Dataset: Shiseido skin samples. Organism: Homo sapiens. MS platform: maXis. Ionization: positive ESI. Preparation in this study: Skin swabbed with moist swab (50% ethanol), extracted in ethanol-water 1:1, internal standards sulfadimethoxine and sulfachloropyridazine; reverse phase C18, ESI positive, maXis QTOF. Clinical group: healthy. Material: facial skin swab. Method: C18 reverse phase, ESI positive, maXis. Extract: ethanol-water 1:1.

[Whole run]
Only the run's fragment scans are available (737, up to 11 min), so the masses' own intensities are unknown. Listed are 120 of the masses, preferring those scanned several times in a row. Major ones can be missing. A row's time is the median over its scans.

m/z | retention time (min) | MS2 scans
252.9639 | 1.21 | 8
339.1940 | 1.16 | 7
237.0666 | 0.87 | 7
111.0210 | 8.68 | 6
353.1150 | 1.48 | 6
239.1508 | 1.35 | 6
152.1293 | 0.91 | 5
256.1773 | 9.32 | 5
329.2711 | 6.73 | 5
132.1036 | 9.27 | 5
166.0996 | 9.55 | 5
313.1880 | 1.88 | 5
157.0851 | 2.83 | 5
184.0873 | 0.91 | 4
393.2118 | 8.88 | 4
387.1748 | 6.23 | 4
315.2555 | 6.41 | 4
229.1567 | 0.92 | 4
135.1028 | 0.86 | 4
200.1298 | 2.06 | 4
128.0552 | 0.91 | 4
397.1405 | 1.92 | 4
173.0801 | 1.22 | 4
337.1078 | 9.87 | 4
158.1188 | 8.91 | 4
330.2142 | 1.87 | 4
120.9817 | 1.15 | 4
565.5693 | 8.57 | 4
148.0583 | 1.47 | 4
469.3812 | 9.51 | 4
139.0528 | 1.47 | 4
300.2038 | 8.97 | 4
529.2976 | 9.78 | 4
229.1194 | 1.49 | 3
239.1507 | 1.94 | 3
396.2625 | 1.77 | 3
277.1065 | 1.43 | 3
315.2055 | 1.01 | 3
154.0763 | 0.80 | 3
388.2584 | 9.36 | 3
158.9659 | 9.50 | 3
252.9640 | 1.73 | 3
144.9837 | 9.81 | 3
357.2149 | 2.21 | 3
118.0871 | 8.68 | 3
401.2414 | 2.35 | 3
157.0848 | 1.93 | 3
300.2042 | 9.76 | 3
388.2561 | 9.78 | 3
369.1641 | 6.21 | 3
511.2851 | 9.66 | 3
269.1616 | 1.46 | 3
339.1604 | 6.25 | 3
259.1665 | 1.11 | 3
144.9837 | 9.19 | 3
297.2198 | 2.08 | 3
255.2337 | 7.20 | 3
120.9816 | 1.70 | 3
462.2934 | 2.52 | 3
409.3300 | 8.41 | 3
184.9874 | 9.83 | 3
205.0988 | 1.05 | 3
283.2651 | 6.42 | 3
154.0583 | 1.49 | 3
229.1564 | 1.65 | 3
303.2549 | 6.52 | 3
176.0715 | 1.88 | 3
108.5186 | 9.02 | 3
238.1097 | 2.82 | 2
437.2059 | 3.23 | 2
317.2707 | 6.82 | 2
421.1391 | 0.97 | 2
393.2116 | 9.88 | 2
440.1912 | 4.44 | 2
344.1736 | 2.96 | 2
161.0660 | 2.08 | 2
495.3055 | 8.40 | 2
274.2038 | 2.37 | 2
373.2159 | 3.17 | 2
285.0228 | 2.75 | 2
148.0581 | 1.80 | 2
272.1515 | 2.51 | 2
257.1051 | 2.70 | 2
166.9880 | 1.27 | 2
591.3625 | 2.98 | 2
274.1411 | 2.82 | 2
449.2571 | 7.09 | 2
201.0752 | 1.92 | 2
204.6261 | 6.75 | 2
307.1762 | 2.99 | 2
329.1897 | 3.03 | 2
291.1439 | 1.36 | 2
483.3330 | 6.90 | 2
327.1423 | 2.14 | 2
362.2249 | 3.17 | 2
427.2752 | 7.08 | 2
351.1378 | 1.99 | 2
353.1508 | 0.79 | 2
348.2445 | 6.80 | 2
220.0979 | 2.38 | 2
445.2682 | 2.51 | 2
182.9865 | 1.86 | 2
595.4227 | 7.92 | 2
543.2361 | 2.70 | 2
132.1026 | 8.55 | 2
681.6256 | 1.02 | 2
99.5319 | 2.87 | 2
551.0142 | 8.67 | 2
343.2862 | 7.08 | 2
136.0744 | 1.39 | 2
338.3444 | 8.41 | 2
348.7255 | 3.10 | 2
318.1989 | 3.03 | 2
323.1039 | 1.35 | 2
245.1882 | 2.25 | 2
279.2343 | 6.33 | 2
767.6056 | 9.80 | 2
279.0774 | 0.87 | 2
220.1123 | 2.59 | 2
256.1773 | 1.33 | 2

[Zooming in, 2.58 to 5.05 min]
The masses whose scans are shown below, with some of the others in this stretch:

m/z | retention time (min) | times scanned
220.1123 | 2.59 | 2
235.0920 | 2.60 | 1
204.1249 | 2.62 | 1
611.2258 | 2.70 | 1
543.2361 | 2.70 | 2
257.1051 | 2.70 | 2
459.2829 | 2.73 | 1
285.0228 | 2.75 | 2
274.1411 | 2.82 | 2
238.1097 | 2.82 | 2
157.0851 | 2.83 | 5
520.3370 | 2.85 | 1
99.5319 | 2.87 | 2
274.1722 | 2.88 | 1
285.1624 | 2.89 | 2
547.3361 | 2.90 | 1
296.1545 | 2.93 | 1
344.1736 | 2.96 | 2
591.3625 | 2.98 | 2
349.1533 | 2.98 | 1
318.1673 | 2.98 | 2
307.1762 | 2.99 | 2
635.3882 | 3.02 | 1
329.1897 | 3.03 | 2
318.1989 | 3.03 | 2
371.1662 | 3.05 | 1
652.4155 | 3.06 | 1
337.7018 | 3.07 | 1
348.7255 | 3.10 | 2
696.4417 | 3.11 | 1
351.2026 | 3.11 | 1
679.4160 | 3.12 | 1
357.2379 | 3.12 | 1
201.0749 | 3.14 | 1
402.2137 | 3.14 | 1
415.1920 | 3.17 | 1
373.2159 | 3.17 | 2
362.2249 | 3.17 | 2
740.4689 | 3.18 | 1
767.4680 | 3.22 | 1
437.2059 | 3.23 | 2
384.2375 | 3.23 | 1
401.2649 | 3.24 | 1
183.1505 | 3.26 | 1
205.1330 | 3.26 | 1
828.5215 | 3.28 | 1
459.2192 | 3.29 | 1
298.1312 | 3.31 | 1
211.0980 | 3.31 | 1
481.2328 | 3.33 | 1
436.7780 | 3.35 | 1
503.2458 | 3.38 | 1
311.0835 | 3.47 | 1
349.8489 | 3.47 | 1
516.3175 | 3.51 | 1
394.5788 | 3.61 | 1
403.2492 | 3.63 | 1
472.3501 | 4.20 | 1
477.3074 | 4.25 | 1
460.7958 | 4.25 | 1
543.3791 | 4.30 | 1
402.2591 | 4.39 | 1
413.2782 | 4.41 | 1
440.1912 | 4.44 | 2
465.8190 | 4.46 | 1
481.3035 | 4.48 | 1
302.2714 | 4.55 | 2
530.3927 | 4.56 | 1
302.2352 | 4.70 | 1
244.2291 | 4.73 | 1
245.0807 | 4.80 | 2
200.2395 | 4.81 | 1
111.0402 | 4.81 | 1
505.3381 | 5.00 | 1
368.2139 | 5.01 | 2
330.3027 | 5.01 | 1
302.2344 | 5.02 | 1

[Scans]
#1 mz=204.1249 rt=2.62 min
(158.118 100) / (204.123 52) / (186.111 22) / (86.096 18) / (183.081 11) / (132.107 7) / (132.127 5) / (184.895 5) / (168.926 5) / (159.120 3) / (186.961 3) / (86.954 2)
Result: The ion is C9H18NO4+.
Peak assignments:
- m/z 86.096 C5H12N+
- m/z 158.118 C8H16NO2+
- m/z 186.111 C9H16NO3+
- m/z 204.123 precursor

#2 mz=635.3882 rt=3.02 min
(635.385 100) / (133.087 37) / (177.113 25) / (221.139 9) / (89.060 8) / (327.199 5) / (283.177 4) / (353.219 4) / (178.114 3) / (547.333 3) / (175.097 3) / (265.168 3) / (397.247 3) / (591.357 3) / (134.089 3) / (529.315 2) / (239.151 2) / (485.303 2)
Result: The ion is C28H59O15+.
Peak assignments:
- m/z 89.060 C4H9O2+
- m/z 133.087 C6H13O3+
- m/z 175.097 C8H15O4+
- m/z 177.113 C8H17O4+
- m/z 221.139 C10H21O5+
- m/z 239.151 C10H23O6+
- m/z 283.177 C12H27O7+
- m/z 353.219 C16H33O8+
- m/z 397.247 C18H37O9+
- m/z 547.333 C24H51O13+
- m/z 591.357 C26H55O14+
- m/z 635.385 precursor

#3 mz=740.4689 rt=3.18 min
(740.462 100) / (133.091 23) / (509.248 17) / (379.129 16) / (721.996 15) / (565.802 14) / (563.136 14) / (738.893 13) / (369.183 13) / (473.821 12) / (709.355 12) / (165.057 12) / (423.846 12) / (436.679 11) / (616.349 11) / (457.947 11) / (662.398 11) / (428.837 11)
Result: Best ion formula, uncertain: C32H70NO17+. This scan alone may not settle the call.

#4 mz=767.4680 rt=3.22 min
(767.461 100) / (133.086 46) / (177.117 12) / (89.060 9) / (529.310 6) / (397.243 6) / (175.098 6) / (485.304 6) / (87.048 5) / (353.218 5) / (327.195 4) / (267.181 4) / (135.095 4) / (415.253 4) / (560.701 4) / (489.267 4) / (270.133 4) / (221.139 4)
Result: Tentatively HO-PEG17-OH, OCCOCCOCCOCCOCCOCCOCCOCCOCCOCCOCCOCCOCCOCCOCCOCCOCCO (C34H70O18, [M+H]+). This scan alone may not settle the call.
Peak assignments:
- m/z 89.060 C4H9O2+
- m/z 133.086 C6H13O3+
- m/z 175.098 C8H15O4+
- m/z 221.139 C10H21O5+
- m/z 267.181 C12H27O6+
- m/z 327.195 C21H27O3+
- m/z 353.218 C16H33O8+
- m/z 397.243 C18H37O9+
- m/z 767.461 precursor
Candidates for C34H70O18 [M+H]+, with the chance of each:
- HO-PEG17-OH, OCCOCCOCCOCCOCCOCCOCCOCCOCCOCCOCCOCCOCCOCCOCCOCCOCCO 0.70
- none of these 0.30

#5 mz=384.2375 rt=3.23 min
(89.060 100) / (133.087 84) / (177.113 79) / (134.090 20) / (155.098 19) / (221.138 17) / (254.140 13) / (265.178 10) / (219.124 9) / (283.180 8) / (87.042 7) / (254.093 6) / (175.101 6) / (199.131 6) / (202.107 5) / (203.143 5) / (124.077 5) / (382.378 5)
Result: Best ion formula, uncertain: C18H35NNaO6+. This ion alone may not settle the call.
Peak assignments:
- m/z 87.042 C4H7O2+
- m/z 89.060 C4H9O2+
- m/z 124.077 C7H10NO+
- m/z 133.087 C6H13O3+
- m/z 177.113 C8H17O4+
- m/z 219.124 C10H19O5+
- m/z 221.138 C10H21O5+

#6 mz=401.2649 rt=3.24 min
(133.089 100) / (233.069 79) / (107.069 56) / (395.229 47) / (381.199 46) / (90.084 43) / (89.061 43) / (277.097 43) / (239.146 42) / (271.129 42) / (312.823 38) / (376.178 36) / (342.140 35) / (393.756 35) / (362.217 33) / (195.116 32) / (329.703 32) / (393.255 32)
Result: Small ions: 107.069 C4H11O3+, 89.061 C4H9O2+.

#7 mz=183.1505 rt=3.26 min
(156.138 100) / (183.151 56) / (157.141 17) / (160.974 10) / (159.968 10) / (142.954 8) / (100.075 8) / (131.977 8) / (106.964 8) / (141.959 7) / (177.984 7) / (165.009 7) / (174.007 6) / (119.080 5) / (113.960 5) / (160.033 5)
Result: Likely formula C10H18N2O ([M+H]+, ion C10H19N2O+).
Peak assignments:
- m/z 100.075 C5H10NO+
- m/z 156.138 C9H18NO+
- m/z 183.151 precursor

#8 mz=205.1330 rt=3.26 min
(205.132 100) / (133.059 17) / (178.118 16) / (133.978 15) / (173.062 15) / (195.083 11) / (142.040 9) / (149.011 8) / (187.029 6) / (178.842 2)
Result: Elutes with scan 7, and together they fit one molecule, C10H18N2O, as [M+H]+ there and [M+Na]+ here. That would make the ion C10H18N2NaO+.

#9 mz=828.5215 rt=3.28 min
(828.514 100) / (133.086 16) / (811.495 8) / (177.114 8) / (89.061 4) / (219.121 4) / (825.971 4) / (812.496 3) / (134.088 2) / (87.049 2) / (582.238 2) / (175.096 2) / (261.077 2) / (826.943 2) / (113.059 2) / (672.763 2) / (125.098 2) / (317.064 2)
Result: Best ion formula, uncertain: C36H78NO19+.
Peak assignments:
- m/z 89.061 C4H9O2+
- m/z 113.059 C6H9O2+
- m/z 133.086 C6H13O3+
- m/z 175.096 C8H15O4+
- m/z 177.114 C8H17O4+
- m/z 219.121 C10H19O5+
- m/z 261.077 C14H13O5+
- m/z 317.064 C16H13O7+
- m/z 811.495 C36H75O19+
- m/z 828.514 precursor
Candidates for C36H74O19 [M+NH4]+, with the chance of each:
- OCCOCCOCCOCCOCCOCCOCCOCCOCCOCCOCCOCCOCCOCCOCCOCCOCCOCCO 0.42
- none of these 0.58

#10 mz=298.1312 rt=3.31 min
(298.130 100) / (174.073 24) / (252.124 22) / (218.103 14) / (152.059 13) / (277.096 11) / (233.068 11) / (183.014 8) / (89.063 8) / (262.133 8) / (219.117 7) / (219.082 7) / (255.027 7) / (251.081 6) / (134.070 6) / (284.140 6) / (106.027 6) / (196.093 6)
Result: Best ion formula, uncertain: C14H20NO6+. This scan alone may not settle the call.

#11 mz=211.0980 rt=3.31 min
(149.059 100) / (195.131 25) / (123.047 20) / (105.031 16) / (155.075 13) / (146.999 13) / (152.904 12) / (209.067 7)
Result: Tentatively 2-(2-Hydroxyethoxy)ethyl benzoate, O=C(OCCOCCO)c1ccccc1 (C11H14O4, [M+H]+). This scan alone may not settle the call.
Peak assignments:
- m/z 149.059 C9H9O2+
Candidates for C11H14O4 [M+H]+, with the chance of each:
- 2-(2-Hydroxyethoxy)ethyl benzoate, O=C(OCCOCCO)c1ccccc1 0.70
- none of these 0.30

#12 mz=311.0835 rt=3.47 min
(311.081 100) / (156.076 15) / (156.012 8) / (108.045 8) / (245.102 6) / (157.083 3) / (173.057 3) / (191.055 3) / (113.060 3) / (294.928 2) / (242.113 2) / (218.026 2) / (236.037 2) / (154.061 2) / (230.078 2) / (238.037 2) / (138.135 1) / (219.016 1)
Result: Tentatively Sulfadimethoxine, COc1cc(NS(=O)(=O)c2ccc(N)cc2)nc(OC)n1 (C12H14N4O4S, [M+H]+).
Peak assignments:
- m/z 108.045 C6H6NO+
- m/z 113.060 C6H9O2+
- m/z 154.061 C6H8N3O2+
- m/z 156.012 C6H6NO2S+
- m/z 156.076 C6H10N3O2+
- m/z 173.057 C6H9N2O4+
- m/z 191.055 C8H7N4O2+
- m/z 218.026 C11H8NO2S+
- m/z 236.037 C11H10NO3S+
- m/z 245.102 C12H13N4O2+
- m/z 311.081 precursor
Candidates for C12H14N4O4S [M+H]+, with the chance of each:
- Sulfadimethoxine, COc1cc(NS(=O)(=O)c2ccc(N)cc2)nc(OC)n1 0.59
- Sulfadoxine, COc1ncnc(NS(=O)(=O)c2ccc(N)cc2)c1OC 0.16
- sulphamoprine, COc1cc(OC)nc(NS(=O)(=O)c2ccc(N)cc2)n1 0.14
- none of these 0.11

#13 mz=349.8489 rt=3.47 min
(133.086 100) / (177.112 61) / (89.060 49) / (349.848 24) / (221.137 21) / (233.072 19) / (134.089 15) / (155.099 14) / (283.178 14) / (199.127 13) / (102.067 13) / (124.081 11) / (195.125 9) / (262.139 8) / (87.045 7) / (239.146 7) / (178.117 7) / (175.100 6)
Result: Small ions: 89.060 C4H9O2+, 87.045 C4H7O2+.

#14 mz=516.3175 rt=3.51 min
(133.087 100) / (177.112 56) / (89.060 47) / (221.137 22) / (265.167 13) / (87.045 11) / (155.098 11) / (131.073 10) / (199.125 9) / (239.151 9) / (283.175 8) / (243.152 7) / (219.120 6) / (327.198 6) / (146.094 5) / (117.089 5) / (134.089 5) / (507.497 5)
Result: Small ions: 89.060 C4H9O2+, 87.045 C4H7O2+.

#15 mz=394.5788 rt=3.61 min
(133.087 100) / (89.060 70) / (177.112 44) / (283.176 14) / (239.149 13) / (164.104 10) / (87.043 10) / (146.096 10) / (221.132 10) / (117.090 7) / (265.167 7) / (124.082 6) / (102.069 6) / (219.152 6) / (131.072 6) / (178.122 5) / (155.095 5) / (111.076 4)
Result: Small ions: 89.060 C4H9O2+, 87.043 C4H7O2+.

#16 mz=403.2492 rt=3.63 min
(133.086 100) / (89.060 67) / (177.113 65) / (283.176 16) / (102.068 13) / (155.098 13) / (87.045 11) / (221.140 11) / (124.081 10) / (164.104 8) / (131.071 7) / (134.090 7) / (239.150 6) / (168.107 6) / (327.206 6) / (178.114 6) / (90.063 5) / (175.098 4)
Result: Small ions: 89.060 C4H9O2+, 87.045 C4H7O2+.

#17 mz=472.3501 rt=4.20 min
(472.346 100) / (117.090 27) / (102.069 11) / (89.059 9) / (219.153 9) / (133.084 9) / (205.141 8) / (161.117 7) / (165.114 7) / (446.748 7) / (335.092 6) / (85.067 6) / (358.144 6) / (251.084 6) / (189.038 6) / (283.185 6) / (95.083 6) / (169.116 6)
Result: Small ions: 89.059 C4H9O2+, 85.067 C5H9O+.

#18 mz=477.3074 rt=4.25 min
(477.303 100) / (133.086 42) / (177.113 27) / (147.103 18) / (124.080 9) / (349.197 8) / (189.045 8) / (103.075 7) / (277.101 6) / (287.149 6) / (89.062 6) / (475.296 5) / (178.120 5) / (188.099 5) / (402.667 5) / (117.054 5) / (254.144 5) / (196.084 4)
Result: Small ions: 117.054 C5H9O3+, 89.062 C4H9O2+.

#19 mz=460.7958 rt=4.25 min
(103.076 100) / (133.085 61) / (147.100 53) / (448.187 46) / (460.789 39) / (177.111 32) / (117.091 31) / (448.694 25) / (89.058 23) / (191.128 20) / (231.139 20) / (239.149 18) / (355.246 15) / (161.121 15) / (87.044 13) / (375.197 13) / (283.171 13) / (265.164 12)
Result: Small ions: 89.058 C4H9O2+, 87.044 C4H7O2+.

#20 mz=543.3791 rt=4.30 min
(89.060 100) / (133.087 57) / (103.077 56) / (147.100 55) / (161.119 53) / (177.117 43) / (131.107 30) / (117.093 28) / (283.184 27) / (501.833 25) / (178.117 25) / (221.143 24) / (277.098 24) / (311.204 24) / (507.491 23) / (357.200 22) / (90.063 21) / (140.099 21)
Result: Small ions: 117.093 C6H13O2+, 103.077 C5H11O2+, 89.060 C4H9O2+.

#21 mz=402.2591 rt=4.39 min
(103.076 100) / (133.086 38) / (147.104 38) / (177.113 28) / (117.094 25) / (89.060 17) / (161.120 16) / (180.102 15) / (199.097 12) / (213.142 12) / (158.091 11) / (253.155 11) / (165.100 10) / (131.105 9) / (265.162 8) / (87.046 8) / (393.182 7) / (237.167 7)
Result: Small ions: 89.060 C4H9O2+, 87.046 C4H7O2+.

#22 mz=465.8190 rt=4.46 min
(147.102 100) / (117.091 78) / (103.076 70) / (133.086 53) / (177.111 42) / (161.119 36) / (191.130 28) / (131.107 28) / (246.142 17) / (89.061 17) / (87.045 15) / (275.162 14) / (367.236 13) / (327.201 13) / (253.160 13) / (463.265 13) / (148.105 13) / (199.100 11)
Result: Small ions: 89.061 C4H9O2+, 87.045 C4H7O2+.

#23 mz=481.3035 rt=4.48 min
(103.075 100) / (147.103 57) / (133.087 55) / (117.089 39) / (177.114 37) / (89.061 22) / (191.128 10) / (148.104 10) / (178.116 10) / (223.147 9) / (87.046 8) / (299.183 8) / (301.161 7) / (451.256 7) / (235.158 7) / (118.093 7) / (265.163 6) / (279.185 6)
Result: Small ions: 89.061 C4H9O2+, 87.046 C4H7O2+.

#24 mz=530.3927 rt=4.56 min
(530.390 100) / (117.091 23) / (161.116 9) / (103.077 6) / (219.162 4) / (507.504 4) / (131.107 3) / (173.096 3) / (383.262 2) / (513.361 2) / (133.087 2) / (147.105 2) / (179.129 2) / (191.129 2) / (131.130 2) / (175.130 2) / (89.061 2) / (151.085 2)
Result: Small ions: 131.130 C5H15N4+, 89.061 C4H9O2+.

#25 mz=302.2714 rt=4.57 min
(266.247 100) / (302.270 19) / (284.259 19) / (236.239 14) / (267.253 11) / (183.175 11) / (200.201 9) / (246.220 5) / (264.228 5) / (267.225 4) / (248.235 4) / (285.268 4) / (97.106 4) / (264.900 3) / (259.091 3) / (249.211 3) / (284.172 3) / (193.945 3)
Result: Tentatively the lipid SPB 17:1;O3 (C17H35NO3, [M+H]+).
Peak assignments:
- m/z 183.175 C12H23O+
- m/z 200.201 C12H26NO+
- m/z 236.239 C16H30N+
- m/z 248.235 C17H30N+
- m/z 266.247 C17H32NO+
- m/z 284.259 C17H34NO2+
- m/z 302.270 precursor

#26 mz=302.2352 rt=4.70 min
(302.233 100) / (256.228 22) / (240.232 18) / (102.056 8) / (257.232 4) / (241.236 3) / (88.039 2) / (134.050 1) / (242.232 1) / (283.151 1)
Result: Likely formula C16H31NO4 ([M+H]+, ion C16H32NO4+).
Peak assignments:
- m/z 88.039 C3H6NO2+
- m/z 102.056 C4H8NO2+
- m/z 240.232 C15H30NO+
- m/z 256.228 C15H30NO2+
- m/z 302.233 precursor
Candidates for C16H31NO4 [M+H]+, with the chance of each:
- 2-[carboxymethyl(dodecyl)amino]acetic acid, CCCCCCCCCCCCN(CC(=O)O)CC(=O)O 0.15
- 2-(undecylamino)pentanedioic acid, CCCCCCCCCCCNC(CCC(=O)O)C(=O)O 0.05
- none of these 0.80

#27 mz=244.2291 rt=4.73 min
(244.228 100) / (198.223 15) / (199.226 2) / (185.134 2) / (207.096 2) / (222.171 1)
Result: Likely formula C14H29NO2 ([M+H]+, ion C14H30NO2+).
Peak assignments:
- m/z 198.223 C13H28N+
- m/z 244.228 precursor
Candidates for C14H29NO2 [M+H]+, with the chance of each:
- 3-methyl-2-(7-methyloctylamino)butanoic acid, CC(C)CCCCCCNC(C(=O)O)C(C)C 0.13
- 3-methyl-2-(nonylamino)butanoic acid, CCCCCCCCCNC(C(=O)O)C(C)C 0.07
- 2-(undecylamino)propanoic acid, CCCCCCCCCCCNC(C)C(=O)O 0.03
- none of these 0.77

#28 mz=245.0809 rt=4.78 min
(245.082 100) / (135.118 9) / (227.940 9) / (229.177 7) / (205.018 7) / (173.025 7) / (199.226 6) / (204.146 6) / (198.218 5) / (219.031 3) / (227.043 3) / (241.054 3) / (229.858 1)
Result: Best ion formula, uncertain: C12H14NaO4+. This ion alone may not settle the call.

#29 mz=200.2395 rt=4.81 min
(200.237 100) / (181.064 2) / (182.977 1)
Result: Best ion formula, uncertain: C13H30N+. This scan alone may not settle the call.

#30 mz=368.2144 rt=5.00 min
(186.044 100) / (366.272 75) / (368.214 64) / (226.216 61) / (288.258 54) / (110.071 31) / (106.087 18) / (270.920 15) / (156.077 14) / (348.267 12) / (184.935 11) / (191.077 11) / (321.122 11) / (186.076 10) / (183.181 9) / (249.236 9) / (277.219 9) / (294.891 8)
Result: Neutral losses: SO3 to 288.258. Small ions: 106.087 C4H12NO2+.

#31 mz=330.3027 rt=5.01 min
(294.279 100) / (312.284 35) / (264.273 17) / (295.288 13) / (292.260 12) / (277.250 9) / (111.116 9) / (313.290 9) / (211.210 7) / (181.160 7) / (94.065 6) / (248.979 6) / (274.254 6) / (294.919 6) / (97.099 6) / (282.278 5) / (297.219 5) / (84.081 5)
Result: Likely formula C19H39NO3 ([M+H]+, ion C19H40NO3+).
Peak assignments:
- m/z 84.081 C5H10N+
- m/z 94.065 C6H8N+
- m/z 111.116 C8H15+
- m/z 181.160 C12H21O+
- m/z 277.250 C19H33O+
- m/z 282.278 C18H36NO+
- m/z 294.279 C19H36NO+

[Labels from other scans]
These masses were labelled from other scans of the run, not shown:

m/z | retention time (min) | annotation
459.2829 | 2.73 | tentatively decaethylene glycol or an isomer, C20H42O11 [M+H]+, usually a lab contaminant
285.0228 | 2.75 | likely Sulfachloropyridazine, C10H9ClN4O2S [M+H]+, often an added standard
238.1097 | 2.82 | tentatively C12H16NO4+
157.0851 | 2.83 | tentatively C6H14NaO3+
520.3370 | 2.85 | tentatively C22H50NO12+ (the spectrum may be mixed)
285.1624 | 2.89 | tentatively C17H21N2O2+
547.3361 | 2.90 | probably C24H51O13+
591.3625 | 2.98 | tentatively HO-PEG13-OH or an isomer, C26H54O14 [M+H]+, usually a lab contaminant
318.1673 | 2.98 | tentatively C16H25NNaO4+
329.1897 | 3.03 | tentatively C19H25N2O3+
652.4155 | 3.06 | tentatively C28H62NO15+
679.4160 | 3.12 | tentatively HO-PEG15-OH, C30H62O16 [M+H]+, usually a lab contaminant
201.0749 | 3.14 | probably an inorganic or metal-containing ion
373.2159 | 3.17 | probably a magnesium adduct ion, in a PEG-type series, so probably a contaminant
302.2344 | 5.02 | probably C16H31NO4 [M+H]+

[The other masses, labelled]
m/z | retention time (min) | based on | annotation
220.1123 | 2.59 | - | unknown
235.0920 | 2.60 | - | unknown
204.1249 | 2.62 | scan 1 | C9H18NO4+
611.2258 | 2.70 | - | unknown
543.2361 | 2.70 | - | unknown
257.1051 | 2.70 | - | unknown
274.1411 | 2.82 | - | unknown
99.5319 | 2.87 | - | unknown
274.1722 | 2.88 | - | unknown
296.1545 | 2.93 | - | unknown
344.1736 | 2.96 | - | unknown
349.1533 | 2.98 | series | probably an ethoxylated polymer, one of a series with steps of C2H4O
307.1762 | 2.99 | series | probably an ethoxylated polymer, one of a series with steps of C2H4O
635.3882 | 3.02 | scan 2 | C28H59O15+
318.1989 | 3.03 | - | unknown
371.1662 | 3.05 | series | probably an ethoxylated polymer, one of a series with steps of C2H4O
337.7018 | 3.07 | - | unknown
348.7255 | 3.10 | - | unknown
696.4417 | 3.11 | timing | probably [M+NH4]+ of the molecule that gives 679.4160 (tentatively HO-PEG15-OH), usually a lab contaminant
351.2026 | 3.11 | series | probably an ethoxylated polymer, one of a series with steps of C2H4O
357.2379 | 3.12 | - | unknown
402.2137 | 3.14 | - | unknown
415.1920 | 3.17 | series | probably an ethoxylated polymer, one of a series with steps of C2H4O
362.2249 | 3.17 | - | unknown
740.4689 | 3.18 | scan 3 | tentatively C32H70NO17+
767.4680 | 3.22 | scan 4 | tentatively HO-PEG17-OH, C34H70O18 [M+H]+, usually a lab contaminant
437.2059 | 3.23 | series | probably an ethoxylated polymer, one of a series with steps of C2H4O
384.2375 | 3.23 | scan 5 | tentatively C18H35NNaO6+
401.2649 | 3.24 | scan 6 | unknown
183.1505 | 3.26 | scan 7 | probably C10H18N2O [M+H]+
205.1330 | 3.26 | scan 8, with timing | probably [M+Na]+ of the molecule that gives 183.1505 (C10H18N2O)
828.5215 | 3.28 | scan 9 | tentatively C36H78NO19+
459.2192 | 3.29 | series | probably an ethoxylated polymer, one of a series with steps of C2H4O
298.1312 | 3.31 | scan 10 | tentatively C14H20NO6+
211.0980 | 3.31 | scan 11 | tentatively 2-(2-Hydroxyethoxy)ethyl benzoate, C11H14O4 [M+H]+, usually a lab contaminant
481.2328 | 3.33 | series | probably an ethoxylated polymer, one of a series with steps of C2H4O
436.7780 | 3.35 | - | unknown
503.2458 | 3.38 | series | probably an ethoxylated polymer, one of a series with steps of C2H4O
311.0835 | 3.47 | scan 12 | tentatively Sulfadimethoxine, C12H14N4O4S [M+H]+, often an added standard
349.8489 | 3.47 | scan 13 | unknown
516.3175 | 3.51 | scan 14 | unknown
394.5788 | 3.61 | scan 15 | unknown
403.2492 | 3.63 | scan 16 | unknown
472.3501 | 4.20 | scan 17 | unknown
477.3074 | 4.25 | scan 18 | unknown
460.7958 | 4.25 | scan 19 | unknown
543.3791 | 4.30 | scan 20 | unknown
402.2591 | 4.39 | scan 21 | unknown
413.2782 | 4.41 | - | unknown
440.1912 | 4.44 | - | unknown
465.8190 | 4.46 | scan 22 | unknown
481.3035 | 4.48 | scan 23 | unknown
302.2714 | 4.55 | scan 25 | tentatively SPB 17:1;O3, C17H35NO3 [M+H]+
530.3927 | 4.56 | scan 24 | unknown
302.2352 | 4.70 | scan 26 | probably C16H31NO4 [M+H]+
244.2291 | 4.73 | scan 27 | probably C14H29NO2 [M+H]+
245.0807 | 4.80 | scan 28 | tentatively C12H14NaO4+
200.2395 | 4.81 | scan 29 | tentatively C13H30N+
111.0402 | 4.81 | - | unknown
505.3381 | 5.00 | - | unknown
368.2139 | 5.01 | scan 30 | unknown
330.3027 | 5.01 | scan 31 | probably C19H39NO3 [M+H]+

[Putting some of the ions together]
- At 3.12 min, 2 masses probably come from one molecule, tentatively HO-PEG15-OH (C30H62O16), usually a lab contaminant: 679.4160 [M+H]+ and 696.4417 [M+NH4]+.
- At 3.26 min, 2 masses probably come from one molecule, C10H18N2O: 183.1505 [M+H]+ and 205.1330 [M+Na]+.